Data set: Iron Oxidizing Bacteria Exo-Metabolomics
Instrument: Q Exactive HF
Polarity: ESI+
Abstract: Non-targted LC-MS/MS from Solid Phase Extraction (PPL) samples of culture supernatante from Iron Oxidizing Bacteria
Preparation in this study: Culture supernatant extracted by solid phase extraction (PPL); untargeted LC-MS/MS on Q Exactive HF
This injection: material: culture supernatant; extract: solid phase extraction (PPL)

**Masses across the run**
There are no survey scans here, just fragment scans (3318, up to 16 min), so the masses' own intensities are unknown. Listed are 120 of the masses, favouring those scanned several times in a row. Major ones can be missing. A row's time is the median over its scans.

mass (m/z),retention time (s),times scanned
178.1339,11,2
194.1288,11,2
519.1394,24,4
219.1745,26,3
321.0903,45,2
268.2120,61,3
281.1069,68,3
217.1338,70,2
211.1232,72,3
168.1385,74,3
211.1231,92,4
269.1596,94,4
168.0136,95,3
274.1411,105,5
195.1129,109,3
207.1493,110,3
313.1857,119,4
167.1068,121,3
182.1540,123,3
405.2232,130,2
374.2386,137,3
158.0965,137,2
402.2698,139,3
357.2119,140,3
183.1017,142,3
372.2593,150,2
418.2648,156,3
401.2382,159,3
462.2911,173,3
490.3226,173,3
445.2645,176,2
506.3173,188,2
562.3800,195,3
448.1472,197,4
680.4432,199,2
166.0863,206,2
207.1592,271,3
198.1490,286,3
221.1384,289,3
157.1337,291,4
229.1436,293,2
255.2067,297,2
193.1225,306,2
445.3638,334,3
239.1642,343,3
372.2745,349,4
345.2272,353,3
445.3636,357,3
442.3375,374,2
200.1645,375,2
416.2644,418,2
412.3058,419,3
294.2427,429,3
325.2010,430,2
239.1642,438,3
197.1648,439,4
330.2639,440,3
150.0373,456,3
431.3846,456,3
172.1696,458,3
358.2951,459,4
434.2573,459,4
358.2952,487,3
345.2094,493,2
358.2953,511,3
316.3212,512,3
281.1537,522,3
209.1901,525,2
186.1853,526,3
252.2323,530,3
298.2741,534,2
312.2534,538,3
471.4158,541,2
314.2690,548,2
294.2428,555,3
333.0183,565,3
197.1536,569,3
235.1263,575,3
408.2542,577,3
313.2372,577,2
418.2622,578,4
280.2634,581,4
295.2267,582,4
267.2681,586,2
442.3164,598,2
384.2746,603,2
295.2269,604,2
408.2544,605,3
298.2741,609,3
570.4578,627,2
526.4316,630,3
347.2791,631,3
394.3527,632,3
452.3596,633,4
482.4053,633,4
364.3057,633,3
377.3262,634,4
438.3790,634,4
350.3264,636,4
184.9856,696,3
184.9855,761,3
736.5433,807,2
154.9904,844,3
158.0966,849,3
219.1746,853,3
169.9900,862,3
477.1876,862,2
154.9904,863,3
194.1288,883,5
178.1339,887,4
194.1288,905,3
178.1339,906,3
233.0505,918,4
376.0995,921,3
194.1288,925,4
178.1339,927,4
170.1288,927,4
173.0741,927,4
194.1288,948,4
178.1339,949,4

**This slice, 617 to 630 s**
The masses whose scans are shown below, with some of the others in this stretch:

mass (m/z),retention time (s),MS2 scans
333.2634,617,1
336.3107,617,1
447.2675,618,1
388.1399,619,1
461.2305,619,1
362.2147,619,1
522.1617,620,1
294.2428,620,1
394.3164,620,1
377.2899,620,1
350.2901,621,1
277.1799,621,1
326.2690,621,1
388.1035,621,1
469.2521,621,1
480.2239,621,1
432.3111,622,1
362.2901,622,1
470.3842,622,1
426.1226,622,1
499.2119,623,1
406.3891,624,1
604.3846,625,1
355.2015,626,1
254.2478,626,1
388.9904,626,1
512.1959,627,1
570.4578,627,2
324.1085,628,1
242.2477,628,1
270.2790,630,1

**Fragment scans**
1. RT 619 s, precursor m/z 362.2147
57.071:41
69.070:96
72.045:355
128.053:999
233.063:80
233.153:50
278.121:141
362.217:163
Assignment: Low-mass fragments fit 72.045 C3H6NO+, 69.070 C5H9+. Tentative formulas, best first: C21H32NO2S+ 0.48. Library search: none.

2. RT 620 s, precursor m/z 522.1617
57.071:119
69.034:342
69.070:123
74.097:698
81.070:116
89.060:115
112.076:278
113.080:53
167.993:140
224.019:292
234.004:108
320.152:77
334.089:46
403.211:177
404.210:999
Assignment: Low-mass fragments fit 112.076 C6H10NO+, 89.060 C4H9O2+, 81.070 C6H9+, 74.097 C4H12N+, 69.070 C5H9+, 69.034 C4H5O+, 57.071 C4H9+. No formula scored well. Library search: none.

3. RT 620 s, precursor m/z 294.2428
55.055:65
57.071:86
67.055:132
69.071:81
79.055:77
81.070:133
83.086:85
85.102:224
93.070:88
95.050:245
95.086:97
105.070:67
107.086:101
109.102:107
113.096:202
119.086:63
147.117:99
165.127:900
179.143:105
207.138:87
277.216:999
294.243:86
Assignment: The ion is C18H32NO2+. (p = 0.99).
Peaks:
  294.243 precursor
  207.138 C13H19O2+
  179.143 C12H19O+
  165.127 C11H17O+
  147.117 C11H15+
  119.086 C9H11+
  113.096 C7H13O+
  109.102 C8H13+
  107.086 C8H11+
  105.070 C8H9+
  95.086 C7H11+
  95.050 C6H7O+
  93.070 C7H9+
  85.102 C6H13+
  83.086 C6H11+
  81.070 C6H9+
  79.055 C6H7+
  69.071 C5H9+
  67.055 C5H7+
  57.071 C4H9+
  55.055 C4H7+

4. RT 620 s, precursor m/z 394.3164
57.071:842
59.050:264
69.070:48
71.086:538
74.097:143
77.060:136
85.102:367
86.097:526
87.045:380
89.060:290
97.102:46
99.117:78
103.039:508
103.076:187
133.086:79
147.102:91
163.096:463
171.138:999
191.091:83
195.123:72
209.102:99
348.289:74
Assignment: Tentative composition C20H44NO6+. (p = 0.81).
Peaks:
  209.102 C8H17O6+
  195.123 C8H19O5+
  191.091 C8H15O5+
  171.138 C10H19O2+
  163.096 C7H15O4+
  147.102 C7H15O3+
  133.086 C6H13O3+
  103.076 C5H11O2+
  103.039 C4H7O3+
  99.117 C7H15+
  97.102 C7H13+
  89.060 C4H9O2+
  87.045 C4H7O2+
  86.097 C5H12N+
  85.102 C6H13+
  77.060 C3H9O2+
  74.097 C4H12N+
  71.086 C5H11+
  69.070 C5H9+
  59.050 C3H7O+
  57.071 C4H9+

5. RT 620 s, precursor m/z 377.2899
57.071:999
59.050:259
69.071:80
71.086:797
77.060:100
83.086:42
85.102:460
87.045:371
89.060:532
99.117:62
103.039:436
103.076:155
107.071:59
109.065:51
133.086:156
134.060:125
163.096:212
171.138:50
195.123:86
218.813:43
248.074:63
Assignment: Ion C20H41O6+, likely [M+H]+ of C20H40O6; structure open. (p = 0.96).
Peaks:
  195.123 C8H19O5+
  171.138 C10H19O2+
  163.096 C7H15O4+
  133.086 C6H13O3+
  109.065 C7H9O+
  107.071 C4H11O3+
  103.076 C5H11O2+
  103.039 C4H7O3+
  99.117 C7H15+
  89.060 C4H9O2+
  87.045 C4H7O2+
  85.102 C6H13+
  83.086 C6H11+
  77.060 C3H9O2+
  71.086 C5H11+
  69.071 C5H9+
  59.050 C3H7O+
  57.071 C4H9+
Structure candidates, most likely first:
  2-[2-[2-(2-dodecoxyethoxy)ethoxy]ethoxy]acetic acid, CCCCCCCCCCCCOCCOCCOCCOCC(=O)O as [M+H]+ (28%)
  CCCCCCCCCCCCOC(=O)COCCOCCOCCO as [M+H]+ (in silico) (7%)
  CCCCCCCCOCCOCCOCCOCCOCCOCCO as [M+H-H2O]+ (3%)
  none of these (62%)

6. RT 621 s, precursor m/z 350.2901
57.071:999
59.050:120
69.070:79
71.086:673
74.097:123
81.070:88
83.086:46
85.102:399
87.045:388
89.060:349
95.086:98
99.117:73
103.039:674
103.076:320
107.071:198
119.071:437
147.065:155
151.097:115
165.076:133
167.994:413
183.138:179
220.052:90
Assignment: Ion C18H40NO5+, likely [M+NH4]+ of C18H36O5; structure open. (p = 0.97).
Peaks:
  183.138 C11H19O2+
  165.076 C6H13O5+
  151.097 C6H15O4+
  147.065 C6H11O4+
  119.071 C5H11O3+
  107.071 C4H11O3+
  103.076 C5H11O2+
  103.039 C4H7O3+
  99.117 C7H15+
  95.086 C7H11+
  87.045 C4H7O2+
  85.102 C6H13+
  83.086 C6H11+
  81.070 C6H9+
  71.086 C5H11+
  69.070 C5H9+
  59.050 C3H7O+
  57.071 C4H9+

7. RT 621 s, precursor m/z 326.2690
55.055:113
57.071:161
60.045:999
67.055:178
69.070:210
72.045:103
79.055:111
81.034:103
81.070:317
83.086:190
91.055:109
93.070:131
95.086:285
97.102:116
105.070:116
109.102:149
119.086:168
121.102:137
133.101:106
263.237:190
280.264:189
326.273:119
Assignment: The ion is C19H36NO3+. (p = 0.99).
Peaks:
  326.273 precursor
  280.264 C18H34NO+
  133.101 C10H13+
  121.102 C9H13+
  119.086 C9H11+
  109.102 C8H13+
  105.070 C8H9+
  97.102 C7H13+
  95.086 C7H11+
  93.070 C7H9+
  91.055 C7H7+
  83.086 C6H11+
  81.070 C6H9+
  81.034 C5H5O+
  79.055 C6H7+
  72.045 C3H6NO+
  69.070 C5H9+
  67.055 C5H7+
  60.045 C2H6NO+
  57.071 C4H9+
  55.055 C4H7+

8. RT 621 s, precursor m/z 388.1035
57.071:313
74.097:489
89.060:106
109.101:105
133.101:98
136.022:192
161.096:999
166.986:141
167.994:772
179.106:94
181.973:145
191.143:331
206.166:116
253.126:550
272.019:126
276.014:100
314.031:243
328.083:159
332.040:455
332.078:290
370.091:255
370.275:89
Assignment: Mass differences fit C2H4O2 to 328.083. Low-mass fragments fit 161.096 C11H13O+, 133.101 C10H13+, 109.101 C8H13+, 89.060 C4H9O2+, 74.097 C4H12N+, 57.071 C4H9+. Tentative formulas, best first: C20H22NO3S2+ 0.36. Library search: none.

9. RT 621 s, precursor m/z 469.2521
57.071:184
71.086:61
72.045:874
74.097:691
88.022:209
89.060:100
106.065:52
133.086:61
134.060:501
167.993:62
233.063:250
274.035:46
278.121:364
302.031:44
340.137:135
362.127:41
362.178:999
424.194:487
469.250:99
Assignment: Low-mass fragments fit 134.060 C8H8NO+, 133.086 C6H13O3+, 106.065 C7H8N+, 89.060 C4H9O2+, 74.097 C4H12N+, 72.045 C3H6NO+, 71.086 C5H11+. No formula scored well. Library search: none.

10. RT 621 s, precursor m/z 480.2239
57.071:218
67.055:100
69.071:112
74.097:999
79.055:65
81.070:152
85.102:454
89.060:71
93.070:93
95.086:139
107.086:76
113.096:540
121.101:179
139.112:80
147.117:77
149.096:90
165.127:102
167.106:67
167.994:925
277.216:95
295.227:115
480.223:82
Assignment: Low-mass fragments fit 165.127 C11H17O+, 149.096 C10H13O+, 147.117 C11H15+, 139.112 C9H15O+, 121.101 C9H13+, 113.096 C7H13O+, 107.086 C8H11+, 95.086 C7H11+, 93.070 C7H9+, 89.060 C4H9O2+, 85.102 C6H13+, 81.070 C6H9+, 79.055 C6H7+, 74.097 C4H12N+, 69.071 C5H9+, 67.055 C5H7+. Tentative formulas, best first: C25H38NO4S2+ 0.31; C24H34NO9+ 0.25. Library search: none.

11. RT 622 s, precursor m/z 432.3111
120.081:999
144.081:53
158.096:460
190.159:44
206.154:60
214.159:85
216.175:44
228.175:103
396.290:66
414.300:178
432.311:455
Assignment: The ion is C26H42NO4+. (p = 1.00).
Peaks:
  432.311 precursor
  228.175 C16H22N+
  216.175 C15H22N+
  214.159 C15H20N+
  206.154 C13H20NO+
  190.159 C13H20N+
  158.096 C11H12N+
  144.081 C10H10N+
  120.081 C8H10N+

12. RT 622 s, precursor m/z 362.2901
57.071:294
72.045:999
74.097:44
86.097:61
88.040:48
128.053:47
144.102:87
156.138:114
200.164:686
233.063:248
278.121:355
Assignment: Tentative composition C19H40NO5+. (p = 0.89).
Peaks:
  200.164 C11H22NO2+
  156.138 C9H18NO+
  144.102 C7H14NO2+
  88.040 C3H6NO2+
  86.097 C5H12N+
  74.097 C4H12N+
  72.045 C3H6NO+
  57.071 C4H9+

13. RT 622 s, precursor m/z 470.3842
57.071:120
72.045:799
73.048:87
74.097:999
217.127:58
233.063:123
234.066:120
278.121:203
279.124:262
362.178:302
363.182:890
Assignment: Low-mass fragments fit 74.097 C4H12N+, 72.045 C3H6NO+, 57.071 C4H9+. No formula scored well. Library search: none.

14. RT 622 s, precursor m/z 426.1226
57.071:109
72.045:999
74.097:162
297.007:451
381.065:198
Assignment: Mass differences fit C2H7N to 381.065. Low-mass fragments fit 74.097 C4H12N+, 72.045 C3H6NO+. Tentative formulas, best first: C19H24NO8S+ 0.27. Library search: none.

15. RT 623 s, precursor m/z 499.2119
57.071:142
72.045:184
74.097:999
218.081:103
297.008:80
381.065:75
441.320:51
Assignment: Low-mass fragments fit 74.097 C4H12N+, 72.045 C3H6NO+. No formula scored well. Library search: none.

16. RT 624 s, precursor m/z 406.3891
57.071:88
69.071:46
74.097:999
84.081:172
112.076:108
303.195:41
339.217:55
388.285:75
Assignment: Low-mass fragments fit 112.076 C6H10NO+, 84.081 C5H10N+, 74.097 C4H12N+. No formula scored well. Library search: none.

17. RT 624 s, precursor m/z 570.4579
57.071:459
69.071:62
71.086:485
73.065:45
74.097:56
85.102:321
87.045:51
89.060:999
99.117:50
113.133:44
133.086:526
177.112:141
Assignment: [M+NH4]+ of C29H60O9; a weak lead is CCCCCCCCCCCCCOCCOCCOCCOCCOCCOCCOCCOCCO or something close to it. (p = 0.52).
Peaks:
  177.112 C8H17O4+
  133.086 C6H13O3+
  113.133 C8H17+
  99.117 C7H15+
  89.060 C4H9O2+
  87.045 C4H7O2+
  85.102 C6H13+
  73.065 C4H9O+
  71.086 C5H11+
  69.071 C5H9+
  57.071 C4H9+
Structure candidates for C29H60O9 [M+NH4]+, most likely first:
  CCCCCCCCCCCCCOCCOCCOCCOCCOCCOCCOCCOCCO (41%)
  CC(C)CCCCCCCCCCOCCOCCOCCOCCOCCOCCOCCOCCO (10%)
  none of these (49%)

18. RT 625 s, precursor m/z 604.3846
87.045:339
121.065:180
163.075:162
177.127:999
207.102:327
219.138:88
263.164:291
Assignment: Tentatively Cc1cc(CCC(=O)OCCOCCOCCOC(=O)CCc2cc(C)c(O)c(C(C)(C)C)c2)cc(C(C)(C)C)c1O (C34H50O8, [M+NH4]+). (p = 0.52). Class: Benzene and substituted derivatives.
Peaks:
  263.164 C16H23O3+
  219.138 C14H19O2+
  207.102 C12H15O3+
  177.127 C12H17O+
  163.075 C10H11O2+
  121.065 C8H9O+
  87.045 C4H7O2+
Structure candidates for C34H50O8 [M+NH4]+, most likely first:
  Cc1cc(CCC(=O)OCCOCCOCCOC(=O)CCc2cc(C)c(O)c(C(C)(C)C)c2)cc(C(C)(C)C)c1O (52%)
  none of these (48%)

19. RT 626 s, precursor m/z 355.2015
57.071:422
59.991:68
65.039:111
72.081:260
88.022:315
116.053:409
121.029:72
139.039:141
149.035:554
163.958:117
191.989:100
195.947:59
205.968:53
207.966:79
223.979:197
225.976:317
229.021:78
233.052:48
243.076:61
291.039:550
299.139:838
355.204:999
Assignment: Tentative composition C21H27N2O3+.

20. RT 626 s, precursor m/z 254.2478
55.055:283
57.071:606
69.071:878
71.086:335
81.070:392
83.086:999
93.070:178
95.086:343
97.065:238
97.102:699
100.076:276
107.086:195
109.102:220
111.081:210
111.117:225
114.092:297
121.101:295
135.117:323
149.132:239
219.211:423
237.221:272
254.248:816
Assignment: Ion C16H32NO+, likely [M+H]+ of C16H31NO; structure open. (p = 0.75).
Peaks:
  254.248 precursor
  237.221 C16H29O+
  219.211 C16H27+
  135.117 C10H15+
  121.101 C9H13+
  114.092 C6H12NO+
  111.117 C8H15+
  111.081 C7H11O+
  109.102 C8H13+
  107.086 C8H11+
  100.076 C5H10NO+
  97.102 C7H13+
  97.065 C6H9O+
  95.086 C7H11+
  93.070 C7H9+
  83.086 C6H11+
  81.070 C6H9+
  71.086 C5H11+
  69.071 C5H9+
  57.071 C4H9+
  55.055 C4H7+

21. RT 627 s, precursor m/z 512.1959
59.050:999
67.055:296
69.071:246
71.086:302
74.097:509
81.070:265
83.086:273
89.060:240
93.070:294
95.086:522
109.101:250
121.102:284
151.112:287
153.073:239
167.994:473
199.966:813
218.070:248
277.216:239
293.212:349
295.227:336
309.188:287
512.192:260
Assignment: Low-mass fragments fit 151.112 C10H15O+, 121.102 C9H13+, 109.101 C8H13+, 95.086 C7H11+, 93.070 C7H9+, 89.060 C4H9O2+, 83.086 C6H11+, 81.070 C6H9+, 74.097 C4H12N+, 71.086 C5H11+, 69.071 C5H9+, 67.055 C5H7+, 59.050 C3H7O+. No formula scored well. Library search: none.

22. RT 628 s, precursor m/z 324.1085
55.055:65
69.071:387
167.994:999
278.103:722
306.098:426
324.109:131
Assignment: Level 4: C15H17NO7 | [M+H]+.
Peaks:
  324.109 precursor
  306.098 C15H16NO6+
  278.103 C14H16NO5+
  69.071 C5H9+
  55.055 C4H7+

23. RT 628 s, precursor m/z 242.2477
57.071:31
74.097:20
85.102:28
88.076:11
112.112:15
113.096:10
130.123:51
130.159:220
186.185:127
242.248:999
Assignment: Ion C15H32NO+, likely [M+H]+ of C15H31NO; structure open. (p = 1.00).
Peaks:
  242.248 precursor
  186.185 C11H24NO+
  130.159 C8H20N+
  130.123 C7H16NO+
  113.096 C7H13O+
  112.112 C7H14N+
  88.076 C4H10NO+
  85.102 C6H13+
  74.097 C4H12N+
  57.071 C4H9+

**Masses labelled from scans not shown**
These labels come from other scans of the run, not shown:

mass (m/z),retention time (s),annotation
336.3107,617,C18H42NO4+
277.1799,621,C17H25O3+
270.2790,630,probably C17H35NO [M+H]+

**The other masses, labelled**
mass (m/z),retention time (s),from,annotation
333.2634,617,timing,probably [M+H]+ of the molecule that gives 350.2901 (C18H36O5)
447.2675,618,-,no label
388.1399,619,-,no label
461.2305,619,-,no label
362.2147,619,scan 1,no label
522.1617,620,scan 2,no label
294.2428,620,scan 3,C18H32NO2+
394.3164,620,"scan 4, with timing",probably [M+NH4]+ of the molecule that gives 377.2899 (C20H40O6)
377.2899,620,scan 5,probably C20H40O6 [M+H]+
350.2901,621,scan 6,probably C18H36O5 [M+NH4]+
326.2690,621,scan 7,C19H36NO3+
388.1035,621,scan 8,no label
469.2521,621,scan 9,no label
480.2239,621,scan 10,no label
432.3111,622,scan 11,C26H42NO4+
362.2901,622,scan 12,tentatively C19H40NO5+
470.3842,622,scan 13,no label
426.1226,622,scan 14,no label
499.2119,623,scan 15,no label
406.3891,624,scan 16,no label
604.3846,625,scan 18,"tentatively Cc1cc(CCC(=O)OCCOCCOCCOC(=O)CCc2cc(C)c(O)c(C(C)(C)C)c2)cc(C(C)(C)C)c1O, C34H50O8 [M+NH4]+, usually a lab contaminant"
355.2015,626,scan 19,tentatively C21H27N2O3+
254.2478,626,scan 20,probably C16H31NO [M+H]+
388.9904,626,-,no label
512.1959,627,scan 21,no label
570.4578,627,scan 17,"tentatively CCCCCCCCCCCCCOCCOCCOCCOCCOCCOCCOCCOCCO or an isomer, C29H60O9 [M+NH4]+, usually a lab contaminant"
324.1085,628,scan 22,probably C15H17NO7 [M+H]+
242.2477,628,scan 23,probably C15H31NO [M+H]+

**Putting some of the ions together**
- At 620 s, 2 masses probably come from one molecule, C20H40O6: 377.2899 [M+H]+ and 394.3164 [M+NH4]+.
- At 621 s, 2 masses probably come from one molecule, C18H36O5: 350.2901 [M+NH4]+ and 333.2634 [M+H]+.